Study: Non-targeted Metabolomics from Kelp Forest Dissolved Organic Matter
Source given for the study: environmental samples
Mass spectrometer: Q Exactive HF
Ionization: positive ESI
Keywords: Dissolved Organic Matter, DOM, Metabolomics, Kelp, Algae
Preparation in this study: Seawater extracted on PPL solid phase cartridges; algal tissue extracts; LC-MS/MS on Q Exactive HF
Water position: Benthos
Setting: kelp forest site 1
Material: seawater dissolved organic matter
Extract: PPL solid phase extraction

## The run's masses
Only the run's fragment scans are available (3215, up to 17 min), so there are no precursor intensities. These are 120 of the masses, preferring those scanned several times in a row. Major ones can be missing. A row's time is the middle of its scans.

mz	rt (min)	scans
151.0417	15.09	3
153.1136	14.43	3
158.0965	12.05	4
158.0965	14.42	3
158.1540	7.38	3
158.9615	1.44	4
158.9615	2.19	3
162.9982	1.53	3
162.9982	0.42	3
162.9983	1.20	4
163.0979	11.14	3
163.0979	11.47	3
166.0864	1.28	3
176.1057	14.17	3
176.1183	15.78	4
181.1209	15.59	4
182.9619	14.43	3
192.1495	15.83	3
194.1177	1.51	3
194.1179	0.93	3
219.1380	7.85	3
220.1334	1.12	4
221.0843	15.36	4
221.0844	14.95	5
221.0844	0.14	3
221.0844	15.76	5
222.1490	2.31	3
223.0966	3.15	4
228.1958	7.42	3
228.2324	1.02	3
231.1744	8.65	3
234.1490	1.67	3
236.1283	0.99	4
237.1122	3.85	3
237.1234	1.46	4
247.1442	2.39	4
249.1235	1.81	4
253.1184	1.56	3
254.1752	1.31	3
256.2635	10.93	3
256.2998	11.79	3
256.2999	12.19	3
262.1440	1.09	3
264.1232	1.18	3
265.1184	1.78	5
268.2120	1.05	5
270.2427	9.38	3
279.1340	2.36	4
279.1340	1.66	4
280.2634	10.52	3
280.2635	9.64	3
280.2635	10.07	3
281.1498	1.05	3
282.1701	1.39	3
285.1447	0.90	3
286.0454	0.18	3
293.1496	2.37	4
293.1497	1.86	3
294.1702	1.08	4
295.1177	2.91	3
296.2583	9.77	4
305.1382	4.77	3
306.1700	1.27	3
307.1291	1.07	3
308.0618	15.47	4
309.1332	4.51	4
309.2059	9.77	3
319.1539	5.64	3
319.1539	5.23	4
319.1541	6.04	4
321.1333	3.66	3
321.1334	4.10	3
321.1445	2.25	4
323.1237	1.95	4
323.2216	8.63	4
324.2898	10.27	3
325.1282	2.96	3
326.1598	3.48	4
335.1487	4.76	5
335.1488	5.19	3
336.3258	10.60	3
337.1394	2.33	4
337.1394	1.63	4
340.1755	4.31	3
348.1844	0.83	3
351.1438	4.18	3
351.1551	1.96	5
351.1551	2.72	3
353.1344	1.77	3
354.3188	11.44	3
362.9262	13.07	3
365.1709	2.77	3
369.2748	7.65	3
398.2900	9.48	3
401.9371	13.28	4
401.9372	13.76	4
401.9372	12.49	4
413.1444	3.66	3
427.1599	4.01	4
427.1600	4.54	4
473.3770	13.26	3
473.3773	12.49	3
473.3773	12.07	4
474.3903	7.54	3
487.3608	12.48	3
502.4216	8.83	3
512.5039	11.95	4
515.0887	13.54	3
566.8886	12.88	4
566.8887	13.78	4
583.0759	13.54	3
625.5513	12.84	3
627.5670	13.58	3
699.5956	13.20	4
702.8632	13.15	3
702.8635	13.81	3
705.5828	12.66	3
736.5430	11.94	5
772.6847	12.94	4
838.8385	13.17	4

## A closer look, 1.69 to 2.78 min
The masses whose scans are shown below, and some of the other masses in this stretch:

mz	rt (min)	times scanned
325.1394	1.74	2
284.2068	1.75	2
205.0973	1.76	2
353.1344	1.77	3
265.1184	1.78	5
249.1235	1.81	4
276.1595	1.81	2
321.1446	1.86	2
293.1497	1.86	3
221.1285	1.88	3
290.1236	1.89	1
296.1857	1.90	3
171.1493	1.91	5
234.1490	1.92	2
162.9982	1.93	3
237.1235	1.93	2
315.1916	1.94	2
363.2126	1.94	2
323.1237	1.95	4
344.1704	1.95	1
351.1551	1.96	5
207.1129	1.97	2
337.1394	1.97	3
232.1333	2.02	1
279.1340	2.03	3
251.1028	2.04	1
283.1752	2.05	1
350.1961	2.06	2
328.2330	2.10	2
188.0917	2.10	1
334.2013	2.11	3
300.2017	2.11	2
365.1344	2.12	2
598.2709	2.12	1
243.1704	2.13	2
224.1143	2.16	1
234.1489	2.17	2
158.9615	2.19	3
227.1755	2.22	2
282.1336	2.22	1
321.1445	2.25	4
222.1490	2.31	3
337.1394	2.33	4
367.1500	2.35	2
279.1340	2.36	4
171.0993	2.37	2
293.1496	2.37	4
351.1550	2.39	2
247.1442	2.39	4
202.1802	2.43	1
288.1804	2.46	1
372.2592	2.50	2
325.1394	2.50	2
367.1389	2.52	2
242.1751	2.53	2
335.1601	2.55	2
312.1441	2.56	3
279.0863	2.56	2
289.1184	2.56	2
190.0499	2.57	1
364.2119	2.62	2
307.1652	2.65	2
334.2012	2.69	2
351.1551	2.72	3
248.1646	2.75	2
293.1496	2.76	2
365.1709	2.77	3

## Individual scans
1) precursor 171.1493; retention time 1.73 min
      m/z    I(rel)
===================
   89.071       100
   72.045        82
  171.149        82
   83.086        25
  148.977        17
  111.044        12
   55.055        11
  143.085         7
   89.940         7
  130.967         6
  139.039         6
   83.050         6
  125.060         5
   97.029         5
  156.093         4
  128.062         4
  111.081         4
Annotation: Fragment formulas: 89.071 C3H9N2O+, 83.086 C6H11+, 72.045 C3H6NO+. Tentatively 3-Cyclohexyl-1,1-dimethylurea, CN(C)C(=O)NC1CCCCC1 (C9H18N2O, [M+H]+). Confidence 0.52.
Possible structures for C9H18N2O [M+H]+ (probability): 3-Cyclohexyl-1,1-dimethylurea, CN(C)C(=O)NC1CCCCC1 (0.52) | none of these (0.48)

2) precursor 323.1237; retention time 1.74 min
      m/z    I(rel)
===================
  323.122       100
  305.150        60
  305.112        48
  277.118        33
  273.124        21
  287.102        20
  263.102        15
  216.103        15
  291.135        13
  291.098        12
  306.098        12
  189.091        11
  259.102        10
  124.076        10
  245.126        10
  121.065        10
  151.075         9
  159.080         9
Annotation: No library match. Formula: undetermined. Losses from the precursor: NH3 to 306.098, CH4O to 291.098, CH2O2 to 277.118, C2H4O2 to 263.102. Small ions: 124.076 C7H10NO+, 121.065 C8H9O+.

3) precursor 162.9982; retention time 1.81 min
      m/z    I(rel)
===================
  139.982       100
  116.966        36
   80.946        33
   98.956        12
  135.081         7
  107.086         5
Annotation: Reads as inorganic or metal-containing ion. A better scan would help confirm this. Confidence 0.78.

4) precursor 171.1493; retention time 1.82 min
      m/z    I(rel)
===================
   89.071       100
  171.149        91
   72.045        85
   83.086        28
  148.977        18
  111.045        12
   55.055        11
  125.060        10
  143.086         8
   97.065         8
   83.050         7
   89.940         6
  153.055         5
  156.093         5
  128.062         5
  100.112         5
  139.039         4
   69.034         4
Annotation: Assigned ions: 89.071 C3H9N2O+, 72.045 C3H6NO+. Tentatively 3-Cyclohexyl-1,1-dimethylurea, CN(C)C(=O)NC1CCCCC1 (C9H18N2O, [M+H]+). Confidence 0.51.
Possible structures for C9H18N2O [M+H]+ (probability): 3-Cyclohexyl-1,1-dimethylurea, CN(C)C(=O)NC1CCCCC1 (0.51) | none of these (0.49)

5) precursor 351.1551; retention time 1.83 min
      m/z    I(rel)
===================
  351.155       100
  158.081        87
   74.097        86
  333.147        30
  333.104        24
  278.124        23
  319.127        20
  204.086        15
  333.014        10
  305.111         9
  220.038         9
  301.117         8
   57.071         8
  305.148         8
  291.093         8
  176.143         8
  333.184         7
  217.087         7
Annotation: Tentative composition C17H23N2O6+. Confidence 0.77.

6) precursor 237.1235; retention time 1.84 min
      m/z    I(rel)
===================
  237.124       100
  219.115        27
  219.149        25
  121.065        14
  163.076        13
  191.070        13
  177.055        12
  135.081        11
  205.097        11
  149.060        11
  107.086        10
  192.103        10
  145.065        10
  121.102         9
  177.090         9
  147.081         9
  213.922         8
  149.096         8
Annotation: Peaks explained: 191.070 C11H11O3+, 163.076 C10H11O2+, 121.065 C8H9O+. Composition C12H17N2O3+; not identified further. Confidence 0.99.
Possible structures for C12H16N2O3 [M+H]+ (probability): Cyclobarbital, CCC1(C2=CCCCC2)C(=O)NC(=O)NC1=O (0.09) | Hexobarbital, CN1C(=O)NC(=O)C(C)(C2=CCCCC2)C1=O (0.06) | none of these (0.85)

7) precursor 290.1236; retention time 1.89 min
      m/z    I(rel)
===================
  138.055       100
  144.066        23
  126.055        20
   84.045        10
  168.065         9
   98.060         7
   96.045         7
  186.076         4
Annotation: Assigned product ions: 144.066 C6H10NO3+, 138.055 C7H8NO2+, 126.055 C6H8NO2+. Composition C12H20NO7+; not identified further. Confidence 1.00. Class: Organooxygen compounds.
Possible structures for C12H19NO7 [M+H]+ (probability): C=C(C)C(=O)OC1OC(CO)C(O)C(O)C1NC(C)=O (0.13) | CC(=O)N(C(=O)C1CC1)C1C(O)OC(CO)C(O)C1O (in silico) (0.04) | C=C(C)C(=O)OCC1OC(O)C(NC(C)=O)C(O)C1O (0.03) | none of these (0.80)

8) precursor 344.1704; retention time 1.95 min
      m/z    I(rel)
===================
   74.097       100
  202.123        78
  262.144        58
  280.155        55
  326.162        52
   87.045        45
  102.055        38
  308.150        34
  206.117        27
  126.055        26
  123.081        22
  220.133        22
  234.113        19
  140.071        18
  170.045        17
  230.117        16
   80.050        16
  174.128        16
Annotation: Assigned ions: 202.123 C13H16NO+, 74.097 C4H12N+. Likely formula C16H25NO7 ([M+H]+, ion C16H26NO7+). Confidence 0.92.

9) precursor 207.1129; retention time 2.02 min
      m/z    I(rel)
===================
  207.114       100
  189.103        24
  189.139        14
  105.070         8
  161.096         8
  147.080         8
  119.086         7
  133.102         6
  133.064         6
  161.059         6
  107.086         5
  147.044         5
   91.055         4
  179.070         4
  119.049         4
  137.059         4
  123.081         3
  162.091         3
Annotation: Fragment formulas: 189.103 C11H13N2O+, 147.080 C10H11O+, 105.070 C8H9+. Composition C11H15N2O2+; not identified further. Confidence 0.98.

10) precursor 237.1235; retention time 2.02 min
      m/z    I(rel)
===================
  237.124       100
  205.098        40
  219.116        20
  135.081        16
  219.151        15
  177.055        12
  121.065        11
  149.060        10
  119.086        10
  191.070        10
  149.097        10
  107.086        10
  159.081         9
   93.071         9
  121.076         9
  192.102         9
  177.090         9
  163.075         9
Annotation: Peaks explained: 205.098 C11H13N2O2+, 177.055 C10H9O3+, 149.060 C9H9O2+, 135.081 C9H11O+, 121.065 C8H9O+, 119.086 C9H11+. Composition C12H17N2O3+; not identified further. Confidence 0.99.

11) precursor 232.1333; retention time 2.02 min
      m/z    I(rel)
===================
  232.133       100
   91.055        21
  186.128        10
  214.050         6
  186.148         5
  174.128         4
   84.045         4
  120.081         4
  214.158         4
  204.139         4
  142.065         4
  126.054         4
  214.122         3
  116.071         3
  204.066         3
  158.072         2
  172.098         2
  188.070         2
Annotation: Assigned ions: 204.139 C13H18NO+, 186.128 C13H16N+, 174.128 C12H16N+, 120.081 C8H10N+, 91.055 C7H7+, 84.045 C4H6NO+. Likely formula C14H17NO2 ([M+H]+, ion C14H18NO2+). Confidence 0.77.

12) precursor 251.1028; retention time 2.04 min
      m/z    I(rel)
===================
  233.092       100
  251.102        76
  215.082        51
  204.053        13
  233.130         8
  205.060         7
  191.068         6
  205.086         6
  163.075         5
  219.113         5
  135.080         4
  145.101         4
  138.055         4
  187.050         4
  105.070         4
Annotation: Peaks explained: 233.092 C12H13N2O3+, 215.082 C12H11N2O2+. Composition C12H15N2O4+; not identified further. Confidence 0.98.

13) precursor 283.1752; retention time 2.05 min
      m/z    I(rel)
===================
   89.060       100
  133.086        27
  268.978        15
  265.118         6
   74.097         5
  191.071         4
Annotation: Fragment formulas: 133.086 C6H13O3+, 89.060 C4H9O2+. Likely Hexaethylene glycol, OCCOCCOCCOCCOCCOCCO (C12H26O7, [M+H]+). Confidence 0.77.
Possible structures for C12H26O7 [M+H]+ (probability): Hexaethylene glycol, OCCOCCOCCOCCOCCOCCO (0.77) | none of these (0.23)

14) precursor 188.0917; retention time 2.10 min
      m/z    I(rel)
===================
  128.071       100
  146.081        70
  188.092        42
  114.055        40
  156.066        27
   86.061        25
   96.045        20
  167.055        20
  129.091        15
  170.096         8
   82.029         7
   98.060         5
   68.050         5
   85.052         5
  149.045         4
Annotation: Fragment formulas: 156.066 C7H10NO3+, 146.081 C6H12NO3+, 128.071 C6H10NO2+, 114.055 C5H8NO2+. Likely formula C8H13NO4 ([M+H]+, ion C8H14NO4+). Confidence 0.87.
Possible structures for C8H13NO4 [M+H]+ (probability): methyl (2S,4R)-1-acetyl-4-hydroxypyrrolidine-2-carboxylate, COC(=O)C1CC(O)CN1C(C)=O (0.09) | methyl (Z)-2-acetamido-4-methoxybut-2-enoate, COCC=C(NC(C)=O)C(=O)OC (0.06) | none of these (0.85)

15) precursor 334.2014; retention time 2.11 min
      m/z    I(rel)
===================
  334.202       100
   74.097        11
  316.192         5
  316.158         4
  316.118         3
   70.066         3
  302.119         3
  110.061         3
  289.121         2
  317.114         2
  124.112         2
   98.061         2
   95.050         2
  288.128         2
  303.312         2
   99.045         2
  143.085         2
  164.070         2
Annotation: Assigned ions: 316.192 C19H26NO3+, 110.061 C6H8NO+, 74.097 C4H12N+, 70.066 C4H8N+. Composition C19H28NO4+; not identified further. Confidence 0.99.

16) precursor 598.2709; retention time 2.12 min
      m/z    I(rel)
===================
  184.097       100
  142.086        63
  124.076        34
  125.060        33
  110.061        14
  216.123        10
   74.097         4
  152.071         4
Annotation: Assigned ions: 184.097 C9H14NO3+, 142.086 C7H12NO2+, 124.076 C7H10NO+. Tentative composition C25H44NO15+. Confidence 0.54.

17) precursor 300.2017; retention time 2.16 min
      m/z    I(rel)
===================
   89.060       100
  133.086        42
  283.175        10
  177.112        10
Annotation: Appears at about the same time as scan 13, and the two masses fit one molecule, C12H26O7, as [M+H]+ there and [M+NH4]+ here. Assigned product ions: 283.175 C12H27O7+, 133.086 C6H13O3+, 89.060 C4H9O2+. Hexaethylene glycol, OCCOCCOCCOCCOCCOCCO; C12H26O7, [M+NH4]+. No standard was run. Confidence 0.94. Class: Organooxygen compounds.
Possible structures for C12H26O7 [M+NH4]+ (probability): Hexaethylene glycol, OCCOCCOCCOCCOCCOCCO (0.94) | none of these (0.06)

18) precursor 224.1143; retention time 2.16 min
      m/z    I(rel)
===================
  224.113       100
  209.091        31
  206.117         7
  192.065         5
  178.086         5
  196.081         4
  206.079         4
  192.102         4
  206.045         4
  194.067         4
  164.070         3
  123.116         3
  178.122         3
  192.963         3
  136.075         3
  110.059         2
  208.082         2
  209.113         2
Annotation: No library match. Formula: undetermined.

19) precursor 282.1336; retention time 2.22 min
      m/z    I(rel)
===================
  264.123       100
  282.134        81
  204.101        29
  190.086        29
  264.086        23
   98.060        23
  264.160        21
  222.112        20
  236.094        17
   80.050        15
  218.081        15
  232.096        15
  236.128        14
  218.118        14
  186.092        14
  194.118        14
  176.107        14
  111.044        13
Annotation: Fragments: 264.123 C14H18NO4+, 222.112 C12H16NO3+, 218.118 C13H16NO2+, 190.086 C11H12NO2+, 98.060 C5H8NO+, 80.050 C5H6N+. Composition C14H20NO5+; not identified further. Confidence 1.00.

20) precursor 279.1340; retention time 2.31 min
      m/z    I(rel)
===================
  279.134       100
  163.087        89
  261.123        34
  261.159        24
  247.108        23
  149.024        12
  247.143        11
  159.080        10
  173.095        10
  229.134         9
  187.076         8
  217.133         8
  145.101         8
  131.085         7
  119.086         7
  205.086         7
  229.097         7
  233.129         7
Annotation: Assigned product ions: 247.108 C13H15N2O3+, 163.087 C9H11N2O+, 149.024 C8H5O3+. Tentative composition C14H19N2O4+. Confidence 0.76.

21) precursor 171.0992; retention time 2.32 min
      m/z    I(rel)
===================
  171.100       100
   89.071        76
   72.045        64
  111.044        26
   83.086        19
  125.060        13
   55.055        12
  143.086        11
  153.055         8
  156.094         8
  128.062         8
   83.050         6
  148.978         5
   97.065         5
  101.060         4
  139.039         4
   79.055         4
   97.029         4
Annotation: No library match. Formula: undetermined. Small ions: 125.060 C7H9O2+, 111.044 C6H7O2+, 101.060 C5H9O2+, 97.065 C6H9O+.

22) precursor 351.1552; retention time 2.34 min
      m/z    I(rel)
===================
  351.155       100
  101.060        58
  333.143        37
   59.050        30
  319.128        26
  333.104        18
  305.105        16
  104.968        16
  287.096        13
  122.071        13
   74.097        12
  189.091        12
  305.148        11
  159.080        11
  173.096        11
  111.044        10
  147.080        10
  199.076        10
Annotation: Peaks explained: 101.060 C5H9O2+, 74.097 C4H12N+, 59.050 C3H7O+. Tentative composition C17H23N2O6+. Confidence 0.65.

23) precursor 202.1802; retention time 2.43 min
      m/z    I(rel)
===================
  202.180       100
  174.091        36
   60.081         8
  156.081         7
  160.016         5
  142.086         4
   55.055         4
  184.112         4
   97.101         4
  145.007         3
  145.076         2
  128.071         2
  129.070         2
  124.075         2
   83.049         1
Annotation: Assigned product ions: 97.101 C7H13+, 60.081 C3H10N+, 55.055 C4H7+. Likely formula C11H23NO2 ([M+H]+, ion C11H24NO2+).

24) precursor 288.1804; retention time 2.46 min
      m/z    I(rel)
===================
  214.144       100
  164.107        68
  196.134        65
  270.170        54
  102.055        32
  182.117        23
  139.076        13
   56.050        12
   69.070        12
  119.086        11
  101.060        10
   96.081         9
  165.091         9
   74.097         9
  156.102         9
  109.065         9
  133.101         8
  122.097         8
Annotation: Peaks explained: 270.170 C14H24NO4+, 214.144 C11H20NO3+, 196.134 C11H18NO2+. Likely formula C14H25NO5 ([M+H]+, ion C14H26NO5+). Confidence 0.83.

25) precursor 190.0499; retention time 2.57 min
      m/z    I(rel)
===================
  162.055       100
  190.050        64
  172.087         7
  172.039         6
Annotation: Fragments: 172.039 C10H6NO2+, 162.055 C9H8NO2+. Tentatively Kynurenic acid, O=C(O)c1cc(=O)c2ccccc2[nH]1 (C10H7NO3, [M+H]+). Confidence 0.52.
Possible structures for C10H7NO3 [M+H]+ (probability): Kynurenic acid, O=C(O)c1cc(=O)c2ccccc2[nH]1 (0.52) | 8-hydroxy-2-quinolinecarboxylic acid, O=C(O)c1ccc2cccc(O)c2n1 (0.09) | none of these (0.39)

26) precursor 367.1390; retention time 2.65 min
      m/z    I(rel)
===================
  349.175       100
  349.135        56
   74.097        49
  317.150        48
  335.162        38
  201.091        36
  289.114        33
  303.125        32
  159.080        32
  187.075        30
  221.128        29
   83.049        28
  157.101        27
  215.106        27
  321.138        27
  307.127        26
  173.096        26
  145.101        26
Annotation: Fragments: 159.080 C11H11O+, 83.049 C5H7O+. Tentative composition C18H23O8+.

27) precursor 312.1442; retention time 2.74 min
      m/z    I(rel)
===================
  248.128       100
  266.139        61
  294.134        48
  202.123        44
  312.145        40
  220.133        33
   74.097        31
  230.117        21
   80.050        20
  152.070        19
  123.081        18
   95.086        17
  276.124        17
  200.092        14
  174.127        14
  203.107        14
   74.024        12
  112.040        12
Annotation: Peaks explained: 294.134 C15H20NO5+, 266.139 C14H20NO4+, 248.128 C14H18NO3+, 202.123 C13H16NO+. Likely Domoic acid, CC(=CC=CC(C)C(=O)O)C1CNC(C(=O)O)C1CC(=O)O (C15H21NO6, [M+H]+). Confidence 0.75.
Possible structures for C15H21NO6 [M+H]+ (probability): Domoic acid, CC(=CC=CC(C)C(=O)O)C1CNC(C(=O)O)C1CC(=O)O (0.75) | none of these (0.25)

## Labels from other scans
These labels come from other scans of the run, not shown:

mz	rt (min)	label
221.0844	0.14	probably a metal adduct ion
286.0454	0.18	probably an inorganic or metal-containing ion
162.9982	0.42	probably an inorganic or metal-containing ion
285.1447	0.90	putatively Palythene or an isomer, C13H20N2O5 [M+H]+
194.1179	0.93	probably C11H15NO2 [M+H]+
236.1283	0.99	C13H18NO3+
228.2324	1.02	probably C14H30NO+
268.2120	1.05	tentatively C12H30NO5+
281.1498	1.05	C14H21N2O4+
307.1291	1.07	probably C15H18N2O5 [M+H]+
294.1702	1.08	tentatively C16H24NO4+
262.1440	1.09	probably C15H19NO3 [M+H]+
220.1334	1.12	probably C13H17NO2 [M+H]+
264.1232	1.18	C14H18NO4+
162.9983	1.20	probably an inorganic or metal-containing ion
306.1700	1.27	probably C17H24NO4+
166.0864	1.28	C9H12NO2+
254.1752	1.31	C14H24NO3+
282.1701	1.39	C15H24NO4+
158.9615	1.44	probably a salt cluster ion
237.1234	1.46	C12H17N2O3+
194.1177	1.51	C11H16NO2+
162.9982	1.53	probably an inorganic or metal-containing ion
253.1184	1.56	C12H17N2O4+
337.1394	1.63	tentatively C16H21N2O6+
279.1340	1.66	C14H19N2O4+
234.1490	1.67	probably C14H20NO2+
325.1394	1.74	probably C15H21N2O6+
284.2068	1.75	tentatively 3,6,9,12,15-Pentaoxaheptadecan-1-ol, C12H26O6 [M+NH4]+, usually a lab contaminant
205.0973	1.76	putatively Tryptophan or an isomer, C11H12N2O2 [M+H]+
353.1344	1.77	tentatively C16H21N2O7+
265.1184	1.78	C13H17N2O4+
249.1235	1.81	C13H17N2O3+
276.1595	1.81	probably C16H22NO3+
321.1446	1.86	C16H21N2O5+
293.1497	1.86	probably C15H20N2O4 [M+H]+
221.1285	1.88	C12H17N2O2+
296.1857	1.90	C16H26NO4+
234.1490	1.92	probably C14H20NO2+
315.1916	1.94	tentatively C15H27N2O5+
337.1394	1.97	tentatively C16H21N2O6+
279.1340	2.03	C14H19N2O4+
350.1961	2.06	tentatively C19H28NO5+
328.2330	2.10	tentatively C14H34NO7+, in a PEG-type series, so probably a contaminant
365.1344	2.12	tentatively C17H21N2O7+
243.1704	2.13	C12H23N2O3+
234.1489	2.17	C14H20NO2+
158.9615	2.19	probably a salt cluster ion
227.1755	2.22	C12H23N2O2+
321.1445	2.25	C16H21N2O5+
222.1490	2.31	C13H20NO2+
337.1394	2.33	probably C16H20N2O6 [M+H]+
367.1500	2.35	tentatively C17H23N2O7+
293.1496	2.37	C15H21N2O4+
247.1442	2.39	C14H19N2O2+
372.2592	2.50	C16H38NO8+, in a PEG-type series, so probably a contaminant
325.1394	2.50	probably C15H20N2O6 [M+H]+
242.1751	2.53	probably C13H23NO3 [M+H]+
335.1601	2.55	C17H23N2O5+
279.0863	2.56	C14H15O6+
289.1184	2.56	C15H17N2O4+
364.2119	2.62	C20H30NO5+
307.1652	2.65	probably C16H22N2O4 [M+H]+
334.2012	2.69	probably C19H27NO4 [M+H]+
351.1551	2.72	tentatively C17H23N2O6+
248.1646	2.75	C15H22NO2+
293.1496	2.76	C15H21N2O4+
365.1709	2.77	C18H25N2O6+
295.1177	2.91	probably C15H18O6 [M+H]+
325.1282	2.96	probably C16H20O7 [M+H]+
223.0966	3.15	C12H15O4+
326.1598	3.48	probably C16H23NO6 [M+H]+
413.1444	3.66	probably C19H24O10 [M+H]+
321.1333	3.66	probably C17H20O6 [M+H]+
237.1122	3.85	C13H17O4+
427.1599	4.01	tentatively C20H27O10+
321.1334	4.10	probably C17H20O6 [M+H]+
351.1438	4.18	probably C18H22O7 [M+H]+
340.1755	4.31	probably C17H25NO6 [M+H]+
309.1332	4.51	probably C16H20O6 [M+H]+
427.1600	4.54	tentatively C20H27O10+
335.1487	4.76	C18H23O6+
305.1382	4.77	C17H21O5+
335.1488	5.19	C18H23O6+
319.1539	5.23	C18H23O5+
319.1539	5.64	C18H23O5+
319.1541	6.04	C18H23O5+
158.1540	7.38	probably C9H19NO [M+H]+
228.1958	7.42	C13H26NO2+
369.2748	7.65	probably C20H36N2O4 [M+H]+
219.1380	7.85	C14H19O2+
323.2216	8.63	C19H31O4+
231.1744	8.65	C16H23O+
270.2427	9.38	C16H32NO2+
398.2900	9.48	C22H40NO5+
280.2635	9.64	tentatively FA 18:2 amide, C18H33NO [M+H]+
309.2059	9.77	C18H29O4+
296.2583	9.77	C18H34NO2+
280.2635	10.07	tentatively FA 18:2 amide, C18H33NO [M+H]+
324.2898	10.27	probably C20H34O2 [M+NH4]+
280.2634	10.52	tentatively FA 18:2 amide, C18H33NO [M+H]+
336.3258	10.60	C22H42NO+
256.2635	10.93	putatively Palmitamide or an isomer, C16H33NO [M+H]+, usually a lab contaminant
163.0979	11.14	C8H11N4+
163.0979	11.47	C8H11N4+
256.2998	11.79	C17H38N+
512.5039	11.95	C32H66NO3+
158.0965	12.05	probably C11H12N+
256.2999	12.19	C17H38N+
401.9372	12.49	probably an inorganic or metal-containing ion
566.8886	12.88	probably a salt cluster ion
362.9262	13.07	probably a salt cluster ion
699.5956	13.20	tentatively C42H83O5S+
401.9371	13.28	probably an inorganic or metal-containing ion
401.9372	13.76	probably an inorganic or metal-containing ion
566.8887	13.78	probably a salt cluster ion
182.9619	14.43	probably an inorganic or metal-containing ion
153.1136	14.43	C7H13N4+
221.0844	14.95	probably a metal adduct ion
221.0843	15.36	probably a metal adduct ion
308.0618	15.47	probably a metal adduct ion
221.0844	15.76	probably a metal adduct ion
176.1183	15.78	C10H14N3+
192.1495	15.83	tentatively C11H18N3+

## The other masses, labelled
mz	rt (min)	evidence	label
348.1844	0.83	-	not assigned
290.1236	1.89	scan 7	C12H20NO7+
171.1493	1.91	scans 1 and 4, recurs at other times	tentatively 3-Cyclohexyl-1,1-dimethylurea, C9H18N2O [M+H]+ (perhaps background, or a peak's tail)
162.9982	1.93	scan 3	probably an inorganic or metal-containing ion
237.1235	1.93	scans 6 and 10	C12H17N2O3+
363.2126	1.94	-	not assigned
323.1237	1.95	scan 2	not assigned
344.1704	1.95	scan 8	probably C16H25NO7 [M+H]+
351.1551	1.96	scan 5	tentatively C17H23N2O6+
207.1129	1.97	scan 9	C11H15N2O2+
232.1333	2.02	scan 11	probably C14H17NO2 [M+H]+
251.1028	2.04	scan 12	C12H15N2O4+
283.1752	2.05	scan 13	likely Hexaethylene glycol, C12H26O7 [M+H]+, usually a lab contaminant
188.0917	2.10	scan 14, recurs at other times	probably C8H13NO4 [M+H]+ (perhaps background, or a peak's tail)
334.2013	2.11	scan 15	C19H28NO4+
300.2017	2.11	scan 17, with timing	probably [M+NH4]+ of the molecule that gives 283.1752 (likely Hexaethylene glycol), usually a lab contaminant
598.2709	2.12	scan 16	tentatively C25H44NO15+
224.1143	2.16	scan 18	not assigned
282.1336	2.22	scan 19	C14H20NO5+
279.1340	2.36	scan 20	tentatively C14H19N2O4+
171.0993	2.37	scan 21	not assigned
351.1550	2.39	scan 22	tentatively C17H23N2O6+
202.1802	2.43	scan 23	probably C11H23NO2 [M+H]+
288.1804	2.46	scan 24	probably C14H25NO5 [M+H]+
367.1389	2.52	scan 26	tentatively C18H23O8+
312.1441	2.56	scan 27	likely Domoic acid, C15H21NO6 [M+H]+
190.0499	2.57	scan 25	tentatively Kynurenic acid, C10H7NO3 [M+H]+
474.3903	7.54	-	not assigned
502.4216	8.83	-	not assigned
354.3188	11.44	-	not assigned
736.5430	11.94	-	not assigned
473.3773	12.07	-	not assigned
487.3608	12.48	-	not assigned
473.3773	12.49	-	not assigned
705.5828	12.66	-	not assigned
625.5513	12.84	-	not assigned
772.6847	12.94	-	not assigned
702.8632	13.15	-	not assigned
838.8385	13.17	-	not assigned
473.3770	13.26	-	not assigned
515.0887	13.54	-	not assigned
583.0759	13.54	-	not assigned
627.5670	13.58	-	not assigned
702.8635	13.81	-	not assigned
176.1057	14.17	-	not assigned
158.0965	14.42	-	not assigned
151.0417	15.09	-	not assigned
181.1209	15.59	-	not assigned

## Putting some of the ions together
- At 2.05 min, 2 masses probably come from one molecule, likely Hexaethylene glycol (C12H26O7), usually a lab contaminant: 283.1752 [M+H]+ and 300.2017 [M+NH4]+.